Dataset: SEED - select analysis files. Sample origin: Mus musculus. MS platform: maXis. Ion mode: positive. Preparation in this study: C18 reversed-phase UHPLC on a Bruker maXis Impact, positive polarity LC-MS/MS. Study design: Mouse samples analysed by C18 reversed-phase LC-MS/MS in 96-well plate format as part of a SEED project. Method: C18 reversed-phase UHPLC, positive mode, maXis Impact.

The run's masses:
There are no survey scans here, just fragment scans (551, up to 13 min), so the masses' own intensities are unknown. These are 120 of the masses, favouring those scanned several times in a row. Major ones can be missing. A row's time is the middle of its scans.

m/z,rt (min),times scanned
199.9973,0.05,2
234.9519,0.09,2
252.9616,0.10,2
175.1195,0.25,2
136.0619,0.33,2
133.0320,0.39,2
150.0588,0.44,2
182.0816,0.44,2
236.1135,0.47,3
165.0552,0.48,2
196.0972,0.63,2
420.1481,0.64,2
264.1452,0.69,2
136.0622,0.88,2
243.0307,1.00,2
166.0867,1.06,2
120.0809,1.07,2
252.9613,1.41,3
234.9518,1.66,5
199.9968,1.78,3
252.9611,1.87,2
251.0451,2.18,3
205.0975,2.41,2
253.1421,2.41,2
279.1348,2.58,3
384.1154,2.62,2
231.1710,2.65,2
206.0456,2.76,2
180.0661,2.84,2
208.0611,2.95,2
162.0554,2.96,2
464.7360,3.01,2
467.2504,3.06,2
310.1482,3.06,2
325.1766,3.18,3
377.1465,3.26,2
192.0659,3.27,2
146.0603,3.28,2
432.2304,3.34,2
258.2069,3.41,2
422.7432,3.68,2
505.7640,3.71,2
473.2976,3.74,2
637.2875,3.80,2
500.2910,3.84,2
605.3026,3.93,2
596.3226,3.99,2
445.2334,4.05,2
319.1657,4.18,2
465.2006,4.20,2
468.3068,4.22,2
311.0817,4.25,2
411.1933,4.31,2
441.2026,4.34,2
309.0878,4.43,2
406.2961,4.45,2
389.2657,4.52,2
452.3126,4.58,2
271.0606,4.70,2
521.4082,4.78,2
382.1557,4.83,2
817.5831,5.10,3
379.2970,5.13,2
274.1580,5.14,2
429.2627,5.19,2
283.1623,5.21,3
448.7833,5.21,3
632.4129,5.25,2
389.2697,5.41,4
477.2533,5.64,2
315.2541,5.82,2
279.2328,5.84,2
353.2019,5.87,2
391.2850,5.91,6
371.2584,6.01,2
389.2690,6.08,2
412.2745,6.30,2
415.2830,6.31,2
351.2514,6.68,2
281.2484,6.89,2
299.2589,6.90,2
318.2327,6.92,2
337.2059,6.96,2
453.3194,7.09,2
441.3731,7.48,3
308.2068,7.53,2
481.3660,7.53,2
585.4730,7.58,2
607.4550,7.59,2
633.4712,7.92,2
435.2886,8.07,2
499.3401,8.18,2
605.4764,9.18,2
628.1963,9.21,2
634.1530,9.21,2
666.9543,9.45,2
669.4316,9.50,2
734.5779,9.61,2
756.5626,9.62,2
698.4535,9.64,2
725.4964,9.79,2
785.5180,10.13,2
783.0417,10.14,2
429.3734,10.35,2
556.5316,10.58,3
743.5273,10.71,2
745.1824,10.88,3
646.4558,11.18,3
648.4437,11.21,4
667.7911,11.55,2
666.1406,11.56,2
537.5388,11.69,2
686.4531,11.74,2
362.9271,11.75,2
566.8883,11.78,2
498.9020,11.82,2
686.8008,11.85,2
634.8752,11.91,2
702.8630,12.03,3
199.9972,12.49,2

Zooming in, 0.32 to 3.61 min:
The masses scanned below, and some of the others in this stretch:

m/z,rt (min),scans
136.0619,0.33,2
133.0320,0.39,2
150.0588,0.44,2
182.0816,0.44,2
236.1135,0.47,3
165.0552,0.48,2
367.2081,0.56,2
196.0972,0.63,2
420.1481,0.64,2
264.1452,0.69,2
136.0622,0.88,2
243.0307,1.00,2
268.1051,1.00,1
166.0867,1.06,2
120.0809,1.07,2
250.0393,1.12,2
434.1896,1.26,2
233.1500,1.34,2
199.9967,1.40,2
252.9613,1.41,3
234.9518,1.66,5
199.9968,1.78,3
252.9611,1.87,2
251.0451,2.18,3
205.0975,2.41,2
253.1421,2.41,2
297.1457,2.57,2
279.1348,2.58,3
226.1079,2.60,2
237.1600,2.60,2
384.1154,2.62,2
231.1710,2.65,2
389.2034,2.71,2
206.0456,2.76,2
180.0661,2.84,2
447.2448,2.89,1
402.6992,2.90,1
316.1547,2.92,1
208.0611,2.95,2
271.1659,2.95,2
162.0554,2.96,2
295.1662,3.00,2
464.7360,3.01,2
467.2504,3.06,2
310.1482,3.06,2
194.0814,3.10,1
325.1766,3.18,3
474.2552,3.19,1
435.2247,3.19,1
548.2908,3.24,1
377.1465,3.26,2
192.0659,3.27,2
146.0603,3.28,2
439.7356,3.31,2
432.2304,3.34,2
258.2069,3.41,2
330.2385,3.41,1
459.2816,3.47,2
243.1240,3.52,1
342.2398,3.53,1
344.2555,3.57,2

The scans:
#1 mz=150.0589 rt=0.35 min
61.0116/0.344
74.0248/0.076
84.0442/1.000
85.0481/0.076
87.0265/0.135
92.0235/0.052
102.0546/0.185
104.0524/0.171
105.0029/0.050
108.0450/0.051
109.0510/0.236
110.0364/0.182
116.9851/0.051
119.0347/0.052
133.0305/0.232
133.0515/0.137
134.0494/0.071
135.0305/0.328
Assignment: The ion is C5H12NO2S+. Class: Carboxylic acids and derivatives.
Peak assignments:
61.0116 = C2H5S+ loss of C3H7NO2
84.0442 = C4H6NO+
87.0265 = C4H7S+ loss of CH5NO2
102.0546 = C4H8NO2+ loss of CH4S
104.0524 = C4H10NS+ loss of CH2O2

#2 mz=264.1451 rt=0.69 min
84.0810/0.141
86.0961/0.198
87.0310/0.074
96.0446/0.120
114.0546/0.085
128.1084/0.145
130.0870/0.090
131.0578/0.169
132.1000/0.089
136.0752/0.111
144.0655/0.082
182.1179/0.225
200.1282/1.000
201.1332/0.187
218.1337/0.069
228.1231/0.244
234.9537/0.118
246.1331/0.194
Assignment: C11H22NO6+; most likely C11H21NO6 as [M+H]+. No structure assigned.
Structure candidates for C11H21NO6 [M+H]+, most likely first:
CCC(C)C(NCC(=O)C(O)C(O)CO)C(=O)O 0.27
CC(C)CC(NCC(=O)C(O)C(O)CO)C(=O)O 0.19
not listed 0.54
Peak assignments:
84.0810 = C5H10N+ loss of C6H12O6
86.0961 = C5H12N+ loss of C6H10O6
96.0446 = C5H6NO+
114.0546 = C5H8NO2+ loss of C6H14O4
130.0870 = C6H12NO2+ loss of C5H10O4
136.0752 = C8H10NO+
144.0655 = C6H10NO3+ loss of C5H12O3
182.1179 = C10H16NO2+
200.1282 = C10H18NO3+ loss of CH2O2 + H2O
228.1231 = C11H18NO4+ loss of 2 H2O
246.1331 = C11H20NO5+ loss of H2O

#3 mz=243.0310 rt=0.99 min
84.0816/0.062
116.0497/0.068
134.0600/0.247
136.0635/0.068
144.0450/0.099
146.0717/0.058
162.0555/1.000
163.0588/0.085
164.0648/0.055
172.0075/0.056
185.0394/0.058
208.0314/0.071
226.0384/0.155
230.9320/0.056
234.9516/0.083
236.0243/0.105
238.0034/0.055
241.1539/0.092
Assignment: Low-mass fragments fit 116.0497 C8H6N+. No confident formula. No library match.

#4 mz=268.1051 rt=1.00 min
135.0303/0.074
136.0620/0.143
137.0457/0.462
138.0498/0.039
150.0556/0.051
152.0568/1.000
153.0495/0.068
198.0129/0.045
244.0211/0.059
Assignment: C10H14N5O4+; most likely C10H13N5O4 as [M+H]+. No structure assigned. Class: Purine nucleosides.
Structure candidates for C10H13N5O4 [M+H]+, most likely first:
2'-Deoxyguanosine, N=c1nc(O)c2ncn(C3CC(O)C(CO)O3)c2[nH]1 0.14
not listed 0.86
Peak assignments:
135.0303 = C5H3N4O+ loss of C5H11NO3
136.0620 = C5H6N5+ loss of C5H8O4
137.0457 = C5H5N4O+ loss of C5H9NO3
150.0556 = C8H8NO2+ loss of C2H6N4O2
152.0568 = C5H6N5O+ loss of C5H8O3

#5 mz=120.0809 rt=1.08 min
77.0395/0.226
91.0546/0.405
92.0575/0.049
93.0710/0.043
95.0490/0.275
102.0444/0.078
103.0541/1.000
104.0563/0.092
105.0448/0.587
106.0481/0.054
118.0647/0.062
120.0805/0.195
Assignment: The ion is C8H10N+. Possibly formed in the source.
Peak assignments:
77.0395 = C6H5+ loss of C2H5N
91.0546 = C7H7+ loss of CH3N
93.0710 = C7H9+ loss of HCN
103.0541 = C8H7+ loss of NH3
120.0805 = C8H10N+ (precursor)

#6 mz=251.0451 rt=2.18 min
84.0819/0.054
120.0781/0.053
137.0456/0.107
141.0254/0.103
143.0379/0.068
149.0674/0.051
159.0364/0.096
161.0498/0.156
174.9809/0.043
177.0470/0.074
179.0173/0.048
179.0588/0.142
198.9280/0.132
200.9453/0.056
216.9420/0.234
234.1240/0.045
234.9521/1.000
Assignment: Likely inorganic or metal-containing ion.

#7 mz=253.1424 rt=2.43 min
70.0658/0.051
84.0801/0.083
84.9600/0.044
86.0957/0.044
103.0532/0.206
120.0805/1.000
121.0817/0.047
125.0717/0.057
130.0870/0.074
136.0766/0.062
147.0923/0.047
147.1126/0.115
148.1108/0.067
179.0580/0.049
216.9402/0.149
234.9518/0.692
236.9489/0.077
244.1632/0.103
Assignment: Low-mass fragments fit 147.1126 C6H15N2O2+, 130.0870 C6H12NO2+, 120.0805 C8H10N+, 84.0801 C5H10N+, 70.0658 C4H8N+. No confident formula. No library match.

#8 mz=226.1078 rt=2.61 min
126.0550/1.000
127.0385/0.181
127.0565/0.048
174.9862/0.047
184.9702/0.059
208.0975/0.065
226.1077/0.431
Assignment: C11H16NO4+; most likely C11H15NO4 as [M+H]+. No structure assigned.
Structure candidates for C11H15NO4 [M+H]+, most likely first:
5-(3-hydroxy-2-methyl-4-oxo-1-pyridinyl)pentanoic acid, Cc1c(O)c(=O)ccn1CCCCC(=O)O 0.22
not listed 0.78
Peak assignments:
126.0550 = C6H8NO2+ loss of C5H8O2
127.0385 = C6H7O3+ loss of C5H9NO
208.0975 = C11H14NO3+ loss of H2O
226.1077 = C11H16NO4+ (precursor)

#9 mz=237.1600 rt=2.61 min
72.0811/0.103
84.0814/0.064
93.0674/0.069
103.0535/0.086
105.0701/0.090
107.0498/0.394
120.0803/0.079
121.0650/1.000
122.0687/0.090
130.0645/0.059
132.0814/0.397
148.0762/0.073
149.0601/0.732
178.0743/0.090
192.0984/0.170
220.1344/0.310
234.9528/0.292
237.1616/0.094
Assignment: C13H21N2O2+; most likely C13H20N2O2 as [M+H]+. No structure assigned.
Structure candidates for C13H20N2O2 [M+H]+, most likely first:
NCCCCNC(=O)CCc1cccc(O)c1 (in silico) 0.17
N-(4-aminobutyl)-3-(2-hydroxyphenyl)propanamide, NCCCCNC(=O)CCc1ccccc1O 0.05
not listed 0.78
Peak assignments:
72.0811 = C4H10N+ loss of C9H11NO2
84.0814 = C5H10N+ loss of C8H11NO2
103.0535 = C8H7+ loss of C5H14N2O2
105.0701 = C8H9+ loss of C5H12N2O2
107.0498 = C7H7O+ loss of C6H14N2O
120.0803 = C8H10N+ loss of C5H11NO2
121.0650 = C8H9O+ loss of C5H12N2O
130.0645 = C9H8N+
132.0814 = C9H10N+ loss of C4H11NO2
148.0762 = C9H10NO+ loss of C4H11NO
149.0601 = C9H9O2+ loss of C4H12N2
220.1344 = C13H18NO2+ loss of NH3
237.1616 = C13H21N2O2+ (precursor)

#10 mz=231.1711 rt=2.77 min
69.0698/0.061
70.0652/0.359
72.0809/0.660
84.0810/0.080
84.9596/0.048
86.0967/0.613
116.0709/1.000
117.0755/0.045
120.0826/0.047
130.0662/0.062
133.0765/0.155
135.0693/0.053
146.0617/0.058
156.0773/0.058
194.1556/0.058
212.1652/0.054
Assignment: C11H23N2O3+; most likely C11H22N2O3 as [M+H]+. No structure assigned. Class: Carboxylic acids and derivatives.
Peak assignments:
69.0698 = C5H9+ loss of C6H14N2O3
70.0652 = C4H8N+ loss of C7H15NO3
72.0809 = C4H10N+ loss of C7H13NO3
84.0810 = C5H10N+ loss of C6H13NO3
86.0967 = C5H12N+ loss of C6H11NO3
116.0709 = C5H10NO2+ loss of C6H13NO
133.0765 = C8H9N2+

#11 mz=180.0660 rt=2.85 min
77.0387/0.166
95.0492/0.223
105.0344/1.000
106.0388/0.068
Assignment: The ion is C9H10NO3+.
Peak assignments:
77.0387 = C6H5+ loss of C3H5NO3
95.0492 = C6H7O+ loss of C3H3NO2
105.0344 = C7H5O+ loss of C2H5NO2

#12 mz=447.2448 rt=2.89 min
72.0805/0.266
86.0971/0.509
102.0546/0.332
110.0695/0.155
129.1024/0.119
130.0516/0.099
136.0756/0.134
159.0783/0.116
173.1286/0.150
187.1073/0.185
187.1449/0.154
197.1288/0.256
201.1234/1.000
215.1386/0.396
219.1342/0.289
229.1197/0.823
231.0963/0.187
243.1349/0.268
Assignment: C19H35N4O8+; most likely C19H34N4O8 as [M+H]+. No structure assigned.
Structure candidates for C19H34N4O8 [M+H]+, most likely first:
CC(C)CC(NC(=O)C(CCC(=O)O)NC(=O)C(N)C(C)C)C(=O)NC(CO)C(=O)O (in silico) 0.12
CCC(C)C(NC(=O)C(CCC(=O)O)NC(=O)C(N)C(C)C)C(=O)NC(CO)C(=O)O (in silico) 0.05
not listed 0.83
Peak assignments:
72.0805 = C4H10N+
86.0971 = C5H12N+
102.0546 = C4H8NO2+
129.1024 = C6H13N2O+
136.0756 = C8H10NO+
173.1286 = C8H17N2O2+
187.1073 = C8H15N2O3+
187.1449 = C9H19N2O2+
197.1288 = C10H17N2O2+
201.1234 = C9H17N2O3+
215.1386 = C10H19N2O3+
219.1342 = C9H19N2O4+
229.1197 = C10H17N2O4+
243.1349 = C11H19N2O4+

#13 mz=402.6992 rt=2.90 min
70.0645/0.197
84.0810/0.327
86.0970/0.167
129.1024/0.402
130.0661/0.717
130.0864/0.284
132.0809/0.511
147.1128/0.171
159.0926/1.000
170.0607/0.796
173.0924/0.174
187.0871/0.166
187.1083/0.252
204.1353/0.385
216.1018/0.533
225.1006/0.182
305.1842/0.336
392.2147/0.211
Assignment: Low-mass fragments fit 173.0924 C7H13N2O3+, 147.1128 C6H15N2O2+, 132.0809 C9H10N+, 130.0661 C9H8N+, 86.0970 C5H12N+, 84.0810 C5H10N+, 70.0645 C4H8N+. No confident formula. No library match.

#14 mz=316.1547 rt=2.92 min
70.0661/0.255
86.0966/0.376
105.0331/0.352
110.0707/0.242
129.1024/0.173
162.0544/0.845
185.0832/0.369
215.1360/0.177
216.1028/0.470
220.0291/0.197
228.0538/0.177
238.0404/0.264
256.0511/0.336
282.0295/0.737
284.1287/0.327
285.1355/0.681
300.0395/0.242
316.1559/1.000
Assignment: Tentative composition C18H22NO4+.

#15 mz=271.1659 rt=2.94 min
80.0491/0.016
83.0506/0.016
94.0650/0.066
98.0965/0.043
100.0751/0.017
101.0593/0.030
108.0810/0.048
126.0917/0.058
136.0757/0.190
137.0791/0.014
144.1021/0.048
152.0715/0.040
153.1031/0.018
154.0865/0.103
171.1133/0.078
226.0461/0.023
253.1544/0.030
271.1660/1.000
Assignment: C13H23N2O4+; most likely C13H22N2O4 as [M+H]+. No structure assigned.
Structure candidates for C13H22N2O4 [M+H]+, most likely first:
O=C(O)CCCCN=CCC=NCCCCC(=O)O (in silico) 0.10
not listed 0.90
Peak assignments:
80.0491 = C5H6N+ loss of C8H17NO4
94.0650 = C6H8N+ loss of C7H15NO4
98.0965 = C6H12N+ loss of C7H11NO4
100.0751 = C5H10NO+ loss of C8H13NO3
101.0593 = C5H9O2+ loss of C8H14N2O2
108.0810 = C7H10N+ loss of C6H13NO4
126.0917 = C7H12NO+ loss of C6H11NO3
136.0757 = C8H10NO+ loss of C5H13NO3
144.1021 = C7H14NO2+ loss of C6H9NO2
152.0715 = C8H10NO2+ loss of C5H13NO2
153.1031 = C8H13N2O+ loss of C5H10O3
154.0865 = C8H12NO2+ loss of C5H11NO2
171.1133 = C8H15N2O2+ loss of C5H8O2
253.1544 = C13H21N2O3+ loss of H2O
271.1660 = C13H23N2O4+ (precursor)

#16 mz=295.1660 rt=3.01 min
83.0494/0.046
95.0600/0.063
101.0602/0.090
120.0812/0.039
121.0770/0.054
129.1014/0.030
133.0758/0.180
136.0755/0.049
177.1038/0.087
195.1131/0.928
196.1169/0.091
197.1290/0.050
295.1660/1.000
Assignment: Tentative composition C15H23N2O4+.
Peak assignments:
83.0494 = C5H7O+
95.0600 = C5H7N2+
101.0602 = C5H9O2+ loss of C10H14N2O2
120.0812 = C8H10N+ loss of C7H13NO4
121.0770 = C7H9N2+ loss of C8H14O4
133.0758 = C8H9N2+ loss of C7H14O4
136.0755 = C8H10NO+ loss of C7H13NO3
195.1131 = C10H15N2O2+ loss of C5H8O2
197.1290 = C10H17N2O2+ loss of C5H6O2
295.1660 = C15H23N2O4+ (precursor)

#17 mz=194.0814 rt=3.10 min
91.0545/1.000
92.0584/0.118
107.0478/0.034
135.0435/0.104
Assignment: The ion is C10H12NO3+.
Peak assignments:
91.0545 = C7H7+ loss of C3H5NO3
135.0435 = C8H7O2+ loss of C2H5NO

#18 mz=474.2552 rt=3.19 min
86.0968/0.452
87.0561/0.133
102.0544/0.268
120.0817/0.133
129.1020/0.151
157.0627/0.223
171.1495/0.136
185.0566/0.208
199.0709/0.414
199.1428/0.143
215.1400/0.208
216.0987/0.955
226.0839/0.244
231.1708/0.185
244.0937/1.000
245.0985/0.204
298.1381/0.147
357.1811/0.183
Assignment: C20H36N5O8+; most likely C20H35N5O8 as [M+H]+. No structure assigned. Class: Polypeptides.
Structure candidates for C20H35N5O8 [M+H]+, most likely first:
CC(C)CC(NC(=O)C(CCC(=O)O)NC(=O)C(N)CC(N)=O)C(=O)NC(C(=O)O)C(C)C (in silico) 0.10
CCC(C)C(NC(=O)C(CCC(=O)O)NC(=O)C(N)CC(N)=O)C(=O)NC(C(=O)O)C(C)C (in silico) 0.03
not listed 0.87
Peak assignments:
86.0968 = C5H12N+
87.0561 = C3H7N2O+
102.0544 = C4H8NO2+
120.0817 = C8H10N+
129.1020 = C6H13N2O+
171.1495 = C9H19N2O+
185.0566 = C7H9N2O4+
199.0709 = C8H11N2O4+
215.1400 = C10H19N2O3+
216.0987 = C8H14N3O4+
231.1708 = C11H23N2O3+
244.0937 = C9H14N3O5+
357.1811 = C18H23N5O3+•

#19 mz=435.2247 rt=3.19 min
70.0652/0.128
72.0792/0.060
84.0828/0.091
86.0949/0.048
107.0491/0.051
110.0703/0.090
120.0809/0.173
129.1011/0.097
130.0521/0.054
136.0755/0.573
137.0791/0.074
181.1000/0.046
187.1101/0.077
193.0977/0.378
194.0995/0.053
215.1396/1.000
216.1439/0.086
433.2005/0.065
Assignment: C21H31N4O6+; most likely C21H30N4O6 as [M+H]+. No structure assigned.
Structure candidates for C21H30N4O6 [M+H]+, most likely first:
CC(C)C(NC(=O)C1CCCN1C(=O)C(Cc1ccc(O)cc1)NC(=O)CN)C(=O)O (in silico) 0.14
CC(C)C(NC(=O)C1CCCN1C(=O)CNC(=O)C(N)Cc1ccc(O)cc1)C(=O)O (in silico) 0.07
not listed 0.79
Peak assignments:
70.0652 = C4H8N+
107.0491 = C7H7O+
120.0809 = C8H10N+
136.0755 = C8H10NO+
193.0977 = C10H13N2O2+
215.1396 = C10H19N2O3+

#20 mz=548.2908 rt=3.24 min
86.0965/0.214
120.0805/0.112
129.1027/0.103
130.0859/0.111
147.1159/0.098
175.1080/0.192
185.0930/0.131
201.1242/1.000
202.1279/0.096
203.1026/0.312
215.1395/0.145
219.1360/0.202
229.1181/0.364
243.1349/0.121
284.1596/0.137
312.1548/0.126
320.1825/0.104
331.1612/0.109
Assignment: C23H42N5O10+; most likely C23H41N5O10 as [M+H]+. No structure assigned. Class: Carboxylic acids and derivatives.
Peak assignments:
86.0965 = C5H12N+
120.0805 = C8H10N+
129.1027 = C6H13N2O+
130.0859 = C6H12NO2+
175.1080 = C7H15N2O3+
185.0930 = C8H13N2O3+
201.1242 = C9H17N2O3+
203.1026 = C8H15N2O4+
215.1395 = C10H19N2O3+
219.1360 = C12H17N3O+•
229.1181 = C10H17N2O4+
243.1349 = C11H19N2O4+
284.1596 = C13H22N3O4+
312.1548 = C14H22N3O5+
320.1825 = C13H26N3O6+

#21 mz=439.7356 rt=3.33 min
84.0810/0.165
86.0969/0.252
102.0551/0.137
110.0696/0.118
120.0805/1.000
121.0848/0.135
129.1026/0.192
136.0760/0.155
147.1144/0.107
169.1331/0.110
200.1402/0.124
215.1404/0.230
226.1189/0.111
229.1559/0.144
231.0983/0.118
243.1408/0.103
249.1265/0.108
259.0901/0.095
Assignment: Low-mass fragments fit 136.0760 C8H10NO+, 129.1026 C6H13N2O+, 120.0805 C8H10N+, 102.0551 C4H8NO2+, 86.0969 C5H12N+, 84.0810 C5H10N+. No confident formula. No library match.

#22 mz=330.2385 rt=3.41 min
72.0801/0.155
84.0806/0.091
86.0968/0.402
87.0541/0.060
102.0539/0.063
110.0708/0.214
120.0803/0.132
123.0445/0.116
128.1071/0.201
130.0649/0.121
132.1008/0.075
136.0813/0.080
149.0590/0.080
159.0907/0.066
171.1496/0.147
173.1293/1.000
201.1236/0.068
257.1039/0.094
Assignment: C16H32N3O4+; most likely C16H31N3O4 as [M+H]+. No structure assigned.
Peak assignments:
72.0801 = C4H10N+
84.0806 = C5H10N+
86.0968 = C5H12N+
110.0708 = C5H8N3+
120.0803 = C8H10N+
123.0445 = C7H7O2+
128.1071 = C7H14NO+
130.0649 = C9H8N+
171.1496 = C9H19N2O+ loss of C7H13NO3
173.1293 = C8H17N2O2+ loss of C8H15NO2
201.1236 = C9H17N2O3+ loss of C7H15NO

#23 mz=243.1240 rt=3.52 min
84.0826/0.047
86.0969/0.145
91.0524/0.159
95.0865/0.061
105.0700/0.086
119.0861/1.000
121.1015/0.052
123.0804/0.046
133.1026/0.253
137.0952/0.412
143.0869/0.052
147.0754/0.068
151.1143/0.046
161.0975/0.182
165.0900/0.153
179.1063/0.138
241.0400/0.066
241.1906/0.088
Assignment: Candidate ion formulas, none certain: C13H15N4O+, score 0.57. If right, neutral C13H14N4O, [M+H]+. Under C13H15N4O+: fragments: 123.0804 C8H11O+, 121.1015 C9H13+, 119.0861 C9H11+, 105.0700 C8H9+, 95.0865 C7H11+. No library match.

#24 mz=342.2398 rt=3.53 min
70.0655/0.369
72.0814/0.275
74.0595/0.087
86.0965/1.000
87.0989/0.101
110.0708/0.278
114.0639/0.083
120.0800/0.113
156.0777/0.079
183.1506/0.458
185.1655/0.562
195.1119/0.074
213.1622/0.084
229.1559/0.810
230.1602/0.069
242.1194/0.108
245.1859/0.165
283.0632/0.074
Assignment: C17H32N3O4+; most likely C17H31N3O4 as [M+H]+. No structure assigned.
Peak assignments:
70.0655 = C4H8N+
72.0814 = C4H10N+
74.0595 = C3H8NO+
86.0965 = C5H12N+
110.0708 = C5H8N3+
156.0777 = C6H10N3O2+ loss of C11H22O2
185.1655 = C10H21N2O+ loss of C7H11NO3
229.1559 = C11H21N2O3+ loss of C6H11NO
245.1859 = C12H25N2O3+ loss of C5H7NO

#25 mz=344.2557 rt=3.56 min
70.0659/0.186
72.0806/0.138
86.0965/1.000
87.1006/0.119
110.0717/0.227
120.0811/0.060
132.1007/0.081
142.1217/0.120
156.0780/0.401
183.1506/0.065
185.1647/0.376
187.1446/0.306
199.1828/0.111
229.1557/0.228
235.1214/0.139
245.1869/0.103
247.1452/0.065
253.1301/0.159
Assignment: C17H34N3O4+; most likely C17H33N3O4 as [M+H]+. No structure assigned. This scan alone may not settle the call.
Peak assignments:
70.0659 = C4H8N+
72.0806 = C4H10N+
86.0965 = C5H12N+
110.0717 = C5H8N3+
120.0811 = C8H10N+
185.1647 = C10H21N2O+ loss of C7H13NO3
187.1446 = C9H19N2O2+ loss of C8H15NO2
229.1557 = C11H21N2O3+ loss of C6H13NO
245.1869 = C12H25N2O3+ loss of C5H9NO

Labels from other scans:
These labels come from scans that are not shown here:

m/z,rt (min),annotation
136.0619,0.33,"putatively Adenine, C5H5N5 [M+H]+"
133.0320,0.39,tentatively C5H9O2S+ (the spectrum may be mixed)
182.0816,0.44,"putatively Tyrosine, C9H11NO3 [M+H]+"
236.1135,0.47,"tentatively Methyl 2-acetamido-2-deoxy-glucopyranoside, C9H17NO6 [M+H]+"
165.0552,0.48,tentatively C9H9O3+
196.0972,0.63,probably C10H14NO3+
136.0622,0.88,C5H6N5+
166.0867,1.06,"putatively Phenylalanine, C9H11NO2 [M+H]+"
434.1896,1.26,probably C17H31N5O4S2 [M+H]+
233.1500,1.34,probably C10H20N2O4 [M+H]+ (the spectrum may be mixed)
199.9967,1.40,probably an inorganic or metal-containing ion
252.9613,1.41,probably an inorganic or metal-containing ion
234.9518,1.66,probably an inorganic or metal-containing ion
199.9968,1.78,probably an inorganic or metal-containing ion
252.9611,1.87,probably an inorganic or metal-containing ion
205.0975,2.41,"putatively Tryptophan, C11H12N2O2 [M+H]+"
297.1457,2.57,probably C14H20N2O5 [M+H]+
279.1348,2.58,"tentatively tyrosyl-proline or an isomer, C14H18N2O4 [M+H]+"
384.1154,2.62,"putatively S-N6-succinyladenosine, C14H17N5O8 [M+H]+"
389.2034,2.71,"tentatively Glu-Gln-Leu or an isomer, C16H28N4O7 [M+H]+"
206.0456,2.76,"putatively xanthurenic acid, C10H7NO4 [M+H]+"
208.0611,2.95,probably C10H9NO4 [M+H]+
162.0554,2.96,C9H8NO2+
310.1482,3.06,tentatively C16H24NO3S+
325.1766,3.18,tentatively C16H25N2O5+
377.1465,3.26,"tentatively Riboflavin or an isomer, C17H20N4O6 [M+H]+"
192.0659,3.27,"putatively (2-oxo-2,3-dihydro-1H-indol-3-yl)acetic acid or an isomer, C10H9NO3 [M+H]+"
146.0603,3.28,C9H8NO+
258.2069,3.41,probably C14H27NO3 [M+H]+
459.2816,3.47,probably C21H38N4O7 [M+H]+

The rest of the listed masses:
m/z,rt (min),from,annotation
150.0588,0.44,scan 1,C5H12NO2S+
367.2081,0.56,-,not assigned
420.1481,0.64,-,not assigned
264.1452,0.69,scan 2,probably C11H21NO6 [M+H]+
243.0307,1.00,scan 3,not assigned
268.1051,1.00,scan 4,probably C10H13N5O4 [M+H]+
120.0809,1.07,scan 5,C8H10N+
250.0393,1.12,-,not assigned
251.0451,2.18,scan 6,probably an inorganic or metal-containing ion
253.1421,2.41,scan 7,not assigned
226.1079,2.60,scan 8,probably C11H15NO4 [M+H]+
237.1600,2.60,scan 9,probably C13H20N2O2 [M+H]+
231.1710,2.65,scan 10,probably C11H22N2O3 [M+H]+
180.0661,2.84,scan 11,C9H10NO3+
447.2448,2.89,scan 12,probably C19H34N4O8 [M+H]+
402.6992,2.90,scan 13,not assigned
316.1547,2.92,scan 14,tentatively C18H22NO4+
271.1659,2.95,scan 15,probably C13H22N2O4 [M+H]+
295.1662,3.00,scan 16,tentatively C15H23N2O4+
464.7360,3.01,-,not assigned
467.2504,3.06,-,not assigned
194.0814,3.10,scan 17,C10H12NO3+
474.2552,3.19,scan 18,probably C20H35N5O8 [M+H]+
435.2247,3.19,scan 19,probably C21H30N4O6 [M+H]+
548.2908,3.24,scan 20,probably C23H41N5O10 [M+H]+
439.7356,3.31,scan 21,not assigned
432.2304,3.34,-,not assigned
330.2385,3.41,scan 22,probably C16H31N3O4 [M+H]+
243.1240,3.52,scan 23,not assigned
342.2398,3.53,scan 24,probably C17H31N3O4 [M+H]+
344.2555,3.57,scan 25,probably C17H33N3O4 [M+H]+